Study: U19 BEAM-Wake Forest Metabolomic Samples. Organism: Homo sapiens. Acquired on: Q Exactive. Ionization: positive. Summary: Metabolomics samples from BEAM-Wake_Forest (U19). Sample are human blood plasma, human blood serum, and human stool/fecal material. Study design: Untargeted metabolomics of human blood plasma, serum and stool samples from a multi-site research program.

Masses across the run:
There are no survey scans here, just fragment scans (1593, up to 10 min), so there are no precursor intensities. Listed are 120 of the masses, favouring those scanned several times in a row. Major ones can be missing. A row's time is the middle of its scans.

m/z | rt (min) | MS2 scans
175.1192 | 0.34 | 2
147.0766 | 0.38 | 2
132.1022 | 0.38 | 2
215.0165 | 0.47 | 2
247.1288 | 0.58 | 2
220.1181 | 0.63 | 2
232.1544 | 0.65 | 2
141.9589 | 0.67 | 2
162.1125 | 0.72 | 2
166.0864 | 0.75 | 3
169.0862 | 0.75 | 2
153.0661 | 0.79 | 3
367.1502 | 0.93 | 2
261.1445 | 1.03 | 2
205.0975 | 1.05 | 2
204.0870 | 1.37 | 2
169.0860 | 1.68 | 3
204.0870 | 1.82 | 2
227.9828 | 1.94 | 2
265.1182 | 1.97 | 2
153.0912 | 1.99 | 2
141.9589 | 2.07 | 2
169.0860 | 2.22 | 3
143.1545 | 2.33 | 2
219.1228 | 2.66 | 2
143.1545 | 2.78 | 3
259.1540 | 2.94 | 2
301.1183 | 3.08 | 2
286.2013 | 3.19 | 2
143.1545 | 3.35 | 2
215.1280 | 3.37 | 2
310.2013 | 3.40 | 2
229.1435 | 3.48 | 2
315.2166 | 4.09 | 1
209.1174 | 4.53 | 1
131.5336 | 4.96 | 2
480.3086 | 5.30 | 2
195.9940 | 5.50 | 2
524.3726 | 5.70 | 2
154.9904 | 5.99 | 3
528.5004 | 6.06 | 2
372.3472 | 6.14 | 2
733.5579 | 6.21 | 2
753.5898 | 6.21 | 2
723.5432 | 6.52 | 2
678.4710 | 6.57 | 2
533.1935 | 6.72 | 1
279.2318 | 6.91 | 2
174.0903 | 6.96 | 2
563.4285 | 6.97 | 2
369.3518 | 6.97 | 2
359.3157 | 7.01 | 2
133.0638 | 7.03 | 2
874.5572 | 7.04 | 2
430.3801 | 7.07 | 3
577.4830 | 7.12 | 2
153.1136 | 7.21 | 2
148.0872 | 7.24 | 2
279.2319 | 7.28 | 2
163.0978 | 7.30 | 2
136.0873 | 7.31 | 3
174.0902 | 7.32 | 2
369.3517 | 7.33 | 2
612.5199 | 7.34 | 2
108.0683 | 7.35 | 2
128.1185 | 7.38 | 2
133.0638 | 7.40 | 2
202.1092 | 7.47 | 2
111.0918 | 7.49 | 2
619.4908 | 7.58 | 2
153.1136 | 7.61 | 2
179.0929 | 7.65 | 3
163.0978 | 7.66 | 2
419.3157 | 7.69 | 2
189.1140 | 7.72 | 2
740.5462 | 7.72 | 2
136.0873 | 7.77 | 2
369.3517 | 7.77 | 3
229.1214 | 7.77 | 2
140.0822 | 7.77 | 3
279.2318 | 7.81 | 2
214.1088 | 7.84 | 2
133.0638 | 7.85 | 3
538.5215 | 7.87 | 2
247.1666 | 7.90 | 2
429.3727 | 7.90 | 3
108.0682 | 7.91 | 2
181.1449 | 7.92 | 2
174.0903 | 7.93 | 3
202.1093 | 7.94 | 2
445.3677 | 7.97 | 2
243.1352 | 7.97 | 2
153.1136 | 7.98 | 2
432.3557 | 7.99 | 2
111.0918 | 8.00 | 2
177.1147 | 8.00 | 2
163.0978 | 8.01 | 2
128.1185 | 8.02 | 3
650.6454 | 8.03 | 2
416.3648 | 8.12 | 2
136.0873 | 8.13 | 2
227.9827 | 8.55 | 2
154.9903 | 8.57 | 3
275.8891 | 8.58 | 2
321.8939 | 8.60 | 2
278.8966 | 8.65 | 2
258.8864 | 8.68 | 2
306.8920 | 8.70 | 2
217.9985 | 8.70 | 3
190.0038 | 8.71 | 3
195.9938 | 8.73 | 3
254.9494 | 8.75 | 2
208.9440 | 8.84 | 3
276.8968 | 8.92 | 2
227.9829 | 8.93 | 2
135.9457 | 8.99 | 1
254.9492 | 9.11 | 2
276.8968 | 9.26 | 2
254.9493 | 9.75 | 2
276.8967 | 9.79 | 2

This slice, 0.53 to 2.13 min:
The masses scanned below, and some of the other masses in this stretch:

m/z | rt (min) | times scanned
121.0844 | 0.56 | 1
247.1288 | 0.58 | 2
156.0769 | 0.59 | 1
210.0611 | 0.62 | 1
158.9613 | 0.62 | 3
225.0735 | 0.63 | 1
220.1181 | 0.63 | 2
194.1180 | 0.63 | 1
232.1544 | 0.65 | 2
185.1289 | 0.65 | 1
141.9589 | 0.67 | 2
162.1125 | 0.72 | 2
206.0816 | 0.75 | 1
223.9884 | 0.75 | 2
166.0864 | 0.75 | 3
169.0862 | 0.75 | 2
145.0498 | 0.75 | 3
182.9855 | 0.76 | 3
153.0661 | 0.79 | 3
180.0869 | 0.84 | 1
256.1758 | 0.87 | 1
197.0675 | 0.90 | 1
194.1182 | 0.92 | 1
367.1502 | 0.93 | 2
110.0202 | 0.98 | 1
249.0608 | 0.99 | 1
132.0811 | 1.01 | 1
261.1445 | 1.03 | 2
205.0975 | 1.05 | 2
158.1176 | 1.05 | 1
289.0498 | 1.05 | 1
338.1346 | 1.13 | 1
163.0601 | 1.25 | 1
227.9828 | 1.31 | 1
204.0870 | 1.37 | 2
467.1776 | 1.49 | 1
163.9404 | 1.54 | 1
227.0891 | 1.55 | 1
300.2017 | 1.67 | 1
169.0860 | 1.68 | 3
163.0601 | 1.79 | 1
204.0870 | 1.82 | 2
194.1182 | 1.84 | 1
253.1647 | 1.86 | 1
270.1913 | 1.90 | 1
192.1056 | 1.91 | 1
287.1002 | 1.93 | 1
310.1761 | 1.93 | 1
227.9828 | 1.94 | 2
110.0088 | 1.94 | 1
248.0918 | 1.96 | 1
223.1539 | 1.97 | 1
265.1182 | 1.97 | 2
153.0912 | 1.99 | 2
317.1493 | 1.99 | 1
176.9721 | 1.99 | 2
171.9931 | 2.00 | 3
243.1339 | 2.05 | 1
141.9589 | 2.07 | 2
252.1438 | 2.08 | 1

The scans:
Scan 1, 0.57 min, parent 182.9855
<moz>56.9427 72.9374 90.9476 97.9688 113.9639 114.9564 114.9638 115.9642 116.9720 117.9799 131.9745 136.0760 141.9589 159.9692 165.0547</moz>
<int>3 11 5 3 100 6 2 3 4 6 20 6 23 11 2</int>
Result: Reads as inorganic or metal-containing ion. Confidence 0.80.

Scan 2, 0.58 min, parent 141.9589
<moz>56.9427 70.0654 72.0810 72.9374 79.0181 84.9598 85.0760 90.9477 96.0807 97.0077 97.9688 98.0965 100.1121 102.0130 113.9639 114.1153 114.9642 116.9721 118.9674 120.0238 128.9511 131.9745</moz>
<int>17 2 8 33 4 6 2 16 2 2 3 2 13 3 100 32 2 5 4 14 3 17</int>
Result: Reads as inorganic or metal-containing ion. Confidence 0.80.

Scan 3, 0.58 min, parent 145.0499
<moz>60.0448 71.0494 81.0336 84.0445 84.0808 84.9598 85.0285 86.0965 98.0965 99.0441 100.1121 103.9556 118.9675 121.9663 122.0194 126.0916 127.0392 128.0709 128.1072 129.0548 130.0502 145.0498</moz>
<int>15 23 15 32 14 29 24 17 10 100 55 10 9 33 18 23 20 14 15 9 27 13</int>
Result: Neutral losses: H2O to 127.0392, CH2O2 to 99.0441, C2H4O2 to 85.0285, C2H2O3 to 71.0494. Low-mass fragments fit 129.0548 C6H9O3+, 127.0392 C6H7O3+, 99.0441 C5H7O2+, 85.0285 C4H5O2+, 84.0445 C4H6NO+, 81.0336 C5H5O+, 71.0494 C4H7O+. Often a marker: 84.0445 (glutamate or glutamine fragment); isomers are possible. No confident formula. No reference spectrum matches.

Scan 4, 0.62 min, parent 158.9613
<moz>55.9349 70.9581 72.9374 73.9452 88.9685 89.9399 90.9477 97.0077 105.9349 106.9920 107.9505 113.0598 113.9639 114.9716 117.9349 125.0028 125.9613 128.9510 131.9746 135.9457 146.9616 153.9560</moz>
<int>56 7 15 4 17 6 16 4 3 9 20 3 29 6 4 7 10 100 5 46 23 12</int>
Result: Reads as salt cluster ion. Confidence 0.80.

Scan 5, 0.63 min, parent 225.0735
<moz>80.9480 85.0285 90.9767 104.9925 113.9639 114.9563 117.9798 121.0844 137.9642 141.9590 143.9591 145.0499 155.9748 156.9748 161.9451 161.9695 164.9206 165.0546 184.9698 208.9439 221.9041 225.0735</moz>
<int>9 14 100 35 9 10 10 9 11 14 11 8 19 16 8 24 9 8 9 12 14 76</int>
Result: Composition C9H14NaO5+; not identified further. Another ion of the same compound would help confirm this. Much of the strong signal is not assigned to this ion.

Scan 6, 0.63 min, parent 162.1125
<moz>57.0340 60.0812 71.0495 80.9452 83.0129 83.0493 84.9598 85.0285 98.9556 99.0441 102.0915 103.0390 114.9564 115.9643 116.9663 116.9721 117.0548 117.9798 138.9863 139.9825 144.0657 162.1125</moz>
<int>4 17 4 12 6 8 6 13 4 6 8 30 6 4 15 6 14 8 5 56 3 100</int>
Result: Composition C7H16NO3+; not identified further.

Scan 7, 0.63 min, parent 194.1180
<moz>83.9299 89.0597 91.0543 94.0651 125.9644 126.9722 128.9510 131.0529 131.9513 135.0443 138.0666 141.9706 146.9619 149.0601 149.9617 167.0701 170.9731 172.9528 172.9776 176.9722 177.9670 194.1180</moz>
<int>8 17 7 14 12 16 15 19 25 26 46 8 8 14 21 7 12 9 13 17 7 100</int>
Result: Tentative composition C11H16NO2+. This scan alone may not settle the call.

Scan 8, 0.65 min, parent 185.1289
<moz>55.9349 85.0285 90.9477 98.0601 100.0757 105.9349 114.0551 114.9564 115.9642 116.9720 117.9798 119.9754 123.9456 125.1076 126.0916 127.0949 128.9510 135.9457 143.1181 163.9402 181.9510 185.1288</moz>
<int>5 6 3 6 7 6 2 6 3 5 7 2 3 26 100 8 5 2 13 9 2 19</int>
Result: [M+H]+ of C9H16N2O2; best candidate, uncertain: N-[3-(2-oxopyrrolidin-1-yl)propyl]acetamide, CC(=O)NCCCN1CCCC1=O. Confidence 0.50.
Ranked candidates for C9H16N2O2 [M+H]+:
- 50% N-[3-(2-oxopyrrolidin-1-yl)propyl]acetamide, CC(=O)NCCCN1CCCC1=O
- 50% other
Fragment ions:
- 185.1288: C9H17N2O2+ (precursor)
- 143.1181: C7H15N2O+ loss of C2H2O
- 126.0916: C7H12NO+ loss of C2H5NO
- 125.1076: C7H13N2+ loss of C2H4O2
- 100.0757: C5H10NO+ loss of C4H7NO
- 98.0601: C5H8NO+ loss of C4H9NO
- 85.0285: C4H5O2+

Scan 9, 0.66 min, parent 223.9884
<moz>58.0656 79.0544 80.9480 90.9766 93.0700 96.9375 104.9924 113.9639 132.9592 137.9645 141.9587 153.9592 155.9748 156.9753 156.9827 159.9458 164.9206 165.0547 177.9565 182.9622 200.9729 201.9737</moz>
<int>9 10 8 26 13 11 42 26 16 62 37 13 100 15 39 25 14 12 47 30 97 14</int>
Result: Reads as inorganic or metal-containing ion. Confidence 0.65.

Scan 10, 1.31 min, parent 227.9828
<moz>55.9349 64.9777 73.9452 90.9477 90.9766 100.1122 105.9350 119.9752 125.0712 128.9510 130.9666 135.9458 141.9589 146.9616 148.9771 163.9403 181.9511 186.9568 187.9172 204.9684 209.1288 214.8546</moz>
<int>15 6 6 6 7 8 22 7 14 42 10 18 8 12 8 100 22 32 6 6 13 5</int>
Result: Reads as inorganic or metal-containing ion. Confidence 0.80.

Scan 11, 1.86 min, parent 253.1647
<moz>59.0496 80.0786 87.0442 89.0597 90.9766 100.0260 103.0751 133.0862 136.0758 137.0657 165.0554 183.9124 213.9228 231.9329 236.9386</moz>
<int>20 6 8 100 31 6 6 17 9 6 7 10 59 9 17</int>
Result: Ion C11H25O6+, likely [M+H]+ of C11H24O6; structure open. Confidence 0.98.
Ranked candidates for C11H24O6 [M+H]+:
- 10% OCCCOCCOCCOCCOCCO (in silico)
- 5% 2,5,8,11,14-Pentaoxahexadecan-16-ol, COCCOCCOCCOCCOCCO
- 85% other
Fragment ions:
- 133.0862: C6H13O3+
- 103.0751: C5H11O2+
- 89.0597: C4H9O2+
- 87.0442: C4H7O2+
- 59.0496: C3H7O+

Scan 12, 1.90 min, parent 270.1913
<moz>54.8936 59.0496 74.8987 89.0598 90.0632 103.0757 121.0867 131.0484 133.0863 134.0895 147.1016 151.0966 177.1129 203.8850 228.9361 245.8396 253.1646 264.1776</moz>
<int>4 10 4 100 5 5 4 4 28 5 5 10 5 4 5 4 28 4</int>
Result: Comes out with scan 11, and together they fit one molecule, C11H24O6, as [M+H]+ there and [M+NH4]+ here. That would make the ion C11H28NO6+.
Ranked candidates for C11H24O6 [M+NH4]+:
- 10% CC(CO)OCCOCCOCCOCCO (in silico)
- 10% CC(O)COCCOCCOCCOCCO
- 7% 2,5,8,11,14-Pentaoxahexadecan-16-ol, COCCOCCOCCOCCOCCO
- 73% other
Fragment ions:
- 253.1646: C11H25O6+ loss of NH3
- 177.1129: C8H17O4+
- 151.0966: C6H15O4+
- 147.1016: C7H15O3+
- 133.0863: C6H13O3+
- 121.0867: C5H13O3+
- 103.0757: C5H11O2+
- 89.0598: C4H9O2+
- 59.0496: C3H7O+

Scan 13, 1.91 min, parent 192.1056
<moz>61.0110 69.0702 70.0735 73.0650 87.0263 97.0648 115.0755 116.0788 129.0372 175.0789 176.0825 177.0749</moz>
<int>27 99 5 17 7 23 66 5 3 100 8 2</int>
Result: Composition C8H18NO2S+; not identified further. Confidence 1.00.
Fragment ions:
- 175.0789: C8H15O2S+ loss of NH3
- 115.0755: C6H11O2+ loss of C2H7NS
- 97.0648: C6H9O+
- 87.0263: C4H7S+
- 73.0650: C4H9O+
- 69.0702: C5H9+
- 61.0110: C2H5S+

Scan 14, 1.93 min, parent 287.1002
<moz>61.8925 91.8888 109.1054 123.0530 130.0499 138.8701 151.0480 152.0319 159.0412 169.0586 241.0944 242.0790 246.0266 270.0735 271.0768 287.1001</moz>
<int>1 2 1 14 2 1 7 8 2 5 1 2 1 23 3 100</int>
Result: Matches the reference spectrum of Phenylacetylglutamine. Formula C13H16N2O4, ion [M+Na]+, structure NC(=O)CCC(NC(=O)Cc1ccccc1)C(=O)O. Belongs to Organic acids and derivatives / Carboxylic acids and derivatives.
Fragment ions:
- 287.1001: C13H16N2NaO4+ (precursor)
- 270.0735: C13H13NNaO4+ loss of NH3
- 169.0586: C5H10N2NaO3+
- 152.0319: C5H7NNaO3+
- 151.0480: C5H8N2NaO2+
- 123.0530: C4H8N2NaO+

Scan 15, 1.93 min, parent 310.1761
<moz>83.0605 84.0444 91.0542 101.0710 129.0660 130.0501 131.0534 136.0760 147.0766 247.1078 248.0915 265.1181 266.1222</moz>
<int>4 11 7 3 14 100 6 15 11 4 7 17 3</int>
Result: Tentative composition C15H24N3O4+. Confidence 0.89. Likely class: Carboxylic acids and derivatives.
Fragment ions:
- 265.1181: C13H17N2O4+ loss of C2H7N
- 147.0766: C5H11N2O3+
- 136.0760: C8H10NO+
- 130.0501: C5H8NO3+
- 129.0660: C5H9N2O2+
- 91.0542: C7H7+
- 84.0444: C4H6NO+

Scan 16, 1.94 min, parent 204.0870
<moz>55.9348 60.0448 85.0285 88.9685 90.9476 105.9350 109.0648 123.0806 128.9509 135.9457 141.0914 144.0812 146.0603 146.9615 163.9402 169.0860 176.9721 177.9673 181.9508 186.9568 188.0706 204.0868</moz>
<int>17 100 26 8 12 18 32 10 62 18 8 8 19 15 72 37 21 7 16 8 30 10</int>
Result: Composition C8H14NO5+; not identified further. This scan alone may not settle the call. Much of the strong signal is not assigned to this ion.

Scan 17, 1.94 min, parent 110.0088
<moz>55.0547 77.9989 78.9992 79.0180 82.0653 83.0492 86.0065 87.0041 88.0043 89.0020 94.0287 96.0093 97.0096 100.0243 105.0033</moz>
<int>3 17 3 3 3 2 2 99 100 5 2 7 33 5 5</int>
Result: Probably not a sample metabolite as such: magnesium adduct ion, MgC3H4NO2+. This scan alone may not settle the call. Confidence 0.92.

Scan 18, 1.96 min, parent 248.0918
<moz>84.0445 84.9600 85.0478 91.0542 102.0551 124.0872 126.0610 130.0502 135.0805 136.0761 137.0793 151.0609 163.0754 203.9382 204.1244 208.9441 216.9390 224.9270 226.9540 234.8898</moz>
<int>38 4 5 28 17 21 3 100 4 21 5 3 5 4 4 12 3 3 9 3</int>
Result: [M+H-H2O]+ of C13H15NO5; a weak lead is N-Phenylacetylglutamic acid, O=C(O)CCC(NC(=O)Cc1ccccc1)C(=O)O or something close to it. Confidence 0.60. Likely class: Carboxylic acids and derivatives.
Ranked candidates for C13H15NO5 [M+H-H2O]+:
- 43% N-Phenylacetylglutamic acid, O=C(O)CCC(NC(=O)Cc1ccccc1)C(=O)O
- 57% other
Fragment ions:
- 163.0754: C10H11O2+ loss of C3H3NO2
- 136.0761: C8H10NO+
- 135.0805: C9H11O+
- 130.0502: C5H8NO3+
- 102.0551: C4H8NO2+
- 91.0542: C7H7+
- 84.0445: C4H6NO+

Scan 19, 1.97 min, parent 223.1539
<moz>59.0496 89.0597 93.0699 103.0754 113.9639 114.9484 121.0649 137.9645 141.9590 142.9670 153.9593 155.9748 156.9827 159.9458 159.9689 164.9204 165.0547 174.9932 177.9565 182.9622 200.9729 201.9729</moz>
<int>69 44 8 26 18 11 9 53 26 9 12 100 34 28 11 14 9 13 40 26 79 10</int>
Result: Ion C10H23O5+, likely [M+H]+ of C10H22O5; structure open. Much of the strong signal is not assigned to this ion.

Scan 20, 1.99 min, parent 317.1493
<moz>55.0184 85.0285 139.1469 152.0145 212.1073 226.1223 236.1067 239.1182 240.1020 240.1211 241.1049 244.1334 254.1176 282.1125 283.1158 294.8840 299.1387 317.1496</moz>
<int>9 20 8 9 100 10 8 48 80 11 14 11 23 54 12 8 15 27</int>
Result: Tentative composition C17H21N2O4+. Confidence 0.66.
Fragment ions:
- 317.1496: C17H21N2O4+ (precursor)
- 299.1387: C17H19N2O3+ loss of H2O
- 282.1125: C17H16NO3+ loss of H2O + NH3
- 254.1176: C16H16NO2+ loss of CH5NO2
- 244.1334: C15H18NO2+ loss of C2H3NO2
- 240.1020: C15H14NO2+ loss of C2H7NO2
- 239.1182: C15H15N2O+ loss of C2H6O3
- 236.1067: C16H14NO+
- 226.1223: C15H16NO+ loss of C2H5NO3
- 212.1073: C14H14NO+
- 85.0285: C4H5O2+
- 55.0184: C3H3O+

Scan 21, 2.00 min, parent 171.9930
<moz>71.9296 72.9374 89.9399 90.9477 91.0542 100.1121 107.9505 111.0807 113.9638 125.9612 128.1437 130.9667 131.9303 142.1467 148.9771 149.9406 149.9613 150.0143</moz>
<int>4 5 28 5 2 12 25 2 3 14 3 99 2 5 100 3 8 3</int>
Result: Reads as inorganic or metal-containing ion. Confidence 0.80.

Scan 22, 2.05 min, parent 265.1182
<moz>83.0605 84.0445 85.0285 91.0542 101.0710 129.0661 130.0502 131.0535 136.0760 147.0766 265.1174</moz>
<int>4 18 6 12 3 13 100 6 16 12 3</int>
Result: Appears at about the same time as scan 14, and the two masses fit one molecule, C13H16N2O4, as [M+Na]+ there and [M+H]+ here. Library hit: Phenylacetylglutamine; C13H16N2O4; [M+H]+; NC(=O)CCC(NC(=O)Cc1ccccc1)C(=O)O. Class: Organic acids and derivatives > Carboxylic acids and derivatives.
Fragment ions:
- 265.1174: C13H17N2O4+ (precursor)
- 147.0766: C5H11N2O3+
- 136.0760: C8H10NO+
- 130.0502: C5H8NO3+
- 129.0661: C5H9N2O2+
- 101.0710: C4H9N2O+
- 91.0542: C7H7+ benzyl/tropylium
- 84.0445: C4H6NO+
- 83.0605: C4H7N2+

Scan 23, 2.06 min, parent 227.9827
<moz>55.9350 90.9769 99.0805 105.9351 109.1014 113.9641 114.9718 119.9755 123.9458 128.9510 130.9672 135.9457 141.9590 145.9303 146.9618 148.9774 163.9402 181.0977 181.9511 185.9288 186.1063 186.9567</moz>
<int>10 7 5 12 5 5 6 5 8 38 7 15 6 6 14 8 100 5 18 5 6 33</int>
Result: Reads as inorganic or metal-containing ion. Confidence 0.80.

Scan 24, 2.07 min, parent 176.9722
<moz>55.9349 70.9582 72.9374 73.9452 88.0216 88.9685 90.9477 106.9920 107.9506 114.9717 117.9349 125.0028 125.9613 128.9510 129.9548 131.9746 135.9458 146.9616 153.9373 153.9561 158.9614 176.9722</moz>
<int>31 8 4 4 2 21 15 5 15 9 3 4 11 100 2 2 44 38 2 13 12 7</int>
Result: Reads as inorganic or metal-containing ion. Confidence 0.80.

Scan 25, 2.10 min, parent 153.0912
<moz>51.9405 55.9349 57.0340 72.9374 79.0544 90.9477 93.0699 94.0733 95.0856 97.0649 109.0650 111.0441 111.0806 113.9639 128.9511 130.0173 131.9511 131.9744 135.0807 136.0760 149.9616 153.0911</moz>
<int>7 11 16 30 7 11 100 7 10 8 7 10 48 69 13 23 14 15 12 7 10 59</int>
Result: Composition C9H13O2+; not identified further.

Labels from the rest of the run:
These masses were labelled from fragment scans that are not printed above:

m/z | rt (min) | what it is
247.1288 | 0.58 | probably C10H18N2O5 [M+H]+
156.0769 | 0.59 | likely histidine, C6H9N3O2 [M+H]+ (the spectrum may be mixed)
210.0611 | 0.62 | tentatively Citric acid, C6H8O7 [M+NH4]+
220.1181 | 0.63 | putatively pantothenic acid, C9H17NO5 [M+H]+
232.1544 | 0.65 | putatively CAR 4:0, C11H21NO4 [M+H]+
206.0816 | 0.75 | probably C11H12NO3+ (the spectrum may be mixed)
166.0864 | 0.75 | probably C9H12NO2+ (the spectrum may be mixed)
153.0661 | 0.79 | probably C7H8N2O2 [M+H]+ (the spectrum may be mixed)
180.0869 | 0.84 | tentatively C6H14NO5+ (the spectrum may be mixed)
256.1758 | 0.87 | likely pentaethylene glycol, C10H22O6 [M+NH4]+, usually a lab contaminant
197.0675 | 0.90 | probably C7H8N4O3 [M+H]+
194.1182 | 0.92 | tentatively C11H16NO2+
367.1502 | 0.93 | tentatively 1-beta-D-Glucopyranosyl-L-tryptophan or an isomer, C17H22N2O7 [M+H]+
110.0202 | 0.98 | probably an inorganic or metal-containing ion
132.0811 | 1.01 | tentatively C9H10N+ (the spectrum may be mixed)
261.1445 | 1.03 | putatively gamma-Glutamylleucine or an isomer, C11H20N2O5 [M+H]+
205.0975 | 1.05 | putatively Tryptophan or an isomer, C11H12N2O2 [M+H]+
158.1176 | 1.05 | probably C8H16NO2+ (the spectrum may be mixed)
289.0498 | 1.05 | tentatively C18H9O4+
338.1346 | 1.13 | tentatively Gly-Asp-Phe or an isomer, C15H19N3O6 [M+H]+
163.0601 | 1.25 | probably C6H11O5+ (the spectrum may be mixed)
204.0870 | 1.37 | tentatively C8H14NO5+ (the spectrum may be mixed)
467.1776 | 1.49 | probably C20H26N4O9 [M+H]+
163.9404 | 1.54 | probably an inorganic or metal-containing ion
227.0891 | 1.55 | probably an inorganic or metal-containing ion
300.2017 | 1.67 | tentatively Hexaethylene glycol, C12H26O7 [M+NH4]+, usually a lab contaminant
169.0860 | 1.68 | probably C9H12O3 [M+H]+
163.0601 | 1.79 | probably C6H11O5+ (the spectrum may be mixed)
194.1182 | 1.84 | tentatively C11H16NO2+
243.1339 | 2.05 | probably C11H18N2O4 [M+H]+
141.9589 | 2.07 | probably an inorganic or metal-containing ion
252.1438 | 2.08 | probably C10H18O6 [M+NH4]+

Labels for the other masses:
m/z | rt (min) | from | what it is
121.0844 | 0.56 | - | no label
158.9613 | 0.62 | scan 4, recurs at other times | probably a salt cluster ion (perhaps background, or a peak's tail)
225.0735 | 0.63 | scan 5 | probably C9H14NaO5+ (the spectrum may be mixed)
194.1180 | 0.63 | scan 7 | tentatively C11H16NO2+
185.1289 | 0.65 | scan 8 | tentatively N-[3-(2-oxopyrrolidin-1-yl)propyl]acetamide, C9H16N2O2 [M+H]+
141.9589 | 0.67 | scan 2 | probably an inorganic or metal-containing ion
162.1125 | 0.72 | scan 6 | probably C7H16NO3+
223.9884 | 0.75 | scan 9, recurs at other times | probably an inorganic or metal-containing ion (perhaps background, or a peak's tail)
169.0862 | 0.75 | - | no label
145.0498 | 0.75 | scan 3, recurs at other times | no label (perhaps background, or a peak's tail)
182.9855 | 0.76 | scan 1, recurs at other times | probably an inorganic or metal-containing ion (perhaps background, or a peak's tail)
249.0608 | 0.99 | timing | probably [M+2Na-H]+ of the molecule that gives 205.0975 (putatively Tryptophan or an isomer)
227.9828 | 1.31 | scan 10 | probably an inorganic or metal-containing ion
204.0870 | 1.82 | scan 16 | probably C8H14NO5+ (the spectrum may be mixed)
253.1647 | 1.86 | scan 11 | probably C11H24O6 [M+H]+
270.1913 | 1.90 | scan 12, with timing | probably [M+NH4]+ of the molecule that gives 253.1647 (C11H24O6)
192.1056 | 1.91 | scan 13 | C8H18NO2S+
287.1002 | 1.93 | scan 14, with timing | probably [M+Na]+ of the molecule that gives 265.1182 (putatively Phenylacetylglutamine)
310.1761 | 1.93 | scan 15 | tentatively C15H24N3O4+
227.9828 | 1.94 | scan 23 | probably an inorganic or metal-containing ion
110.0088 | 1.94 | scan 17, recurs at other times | probably a magnesium adduct ion (perhaps background, or a peak's tail)
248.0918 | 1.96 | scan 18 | tentatively N-Phenylacetylglutamic acid or an isomer, C13H15NO5 [M+H-H2O]+
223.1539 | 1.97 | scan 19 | probably C10H22O5 [M+H]+ (the spectrum may be mixed)
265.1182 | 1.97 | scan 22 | putatively Phenylacetylglutamine, C13H16N2O4 [M+H]+
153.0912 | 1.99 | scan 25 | probably C9H13O2+
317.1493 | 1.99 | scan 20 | tentatively C17H21N2O4+
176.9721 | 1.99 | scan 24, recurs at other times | probably an inorganic or metal-containing ion (perhaps background, or a peak's tail)
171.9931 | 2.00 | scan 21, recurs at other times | probably an inorganic or metal-containing ion (perhaps background, or a peak's tail)

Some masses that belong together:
- At 1.05 min, 2 masses probably come from one molecule, putatively Tryptophan or an isomer (C11H12N2O2): 205.0975 [M+H]+ and 249.0608 [M+2Na-H]+.
- At 1.86 min, 2 masses probably come from one molecule, C11H24O6: 253.1647 [M+H]+ and 270.1913 [M+NH4]+.
- At 1.97 min, 2 masses probably come from one molecule, putatively Phenylacetylglutamine (C13H16N2O4): 265.1182 [M+H]+ and 287.1002 [M+Na]+.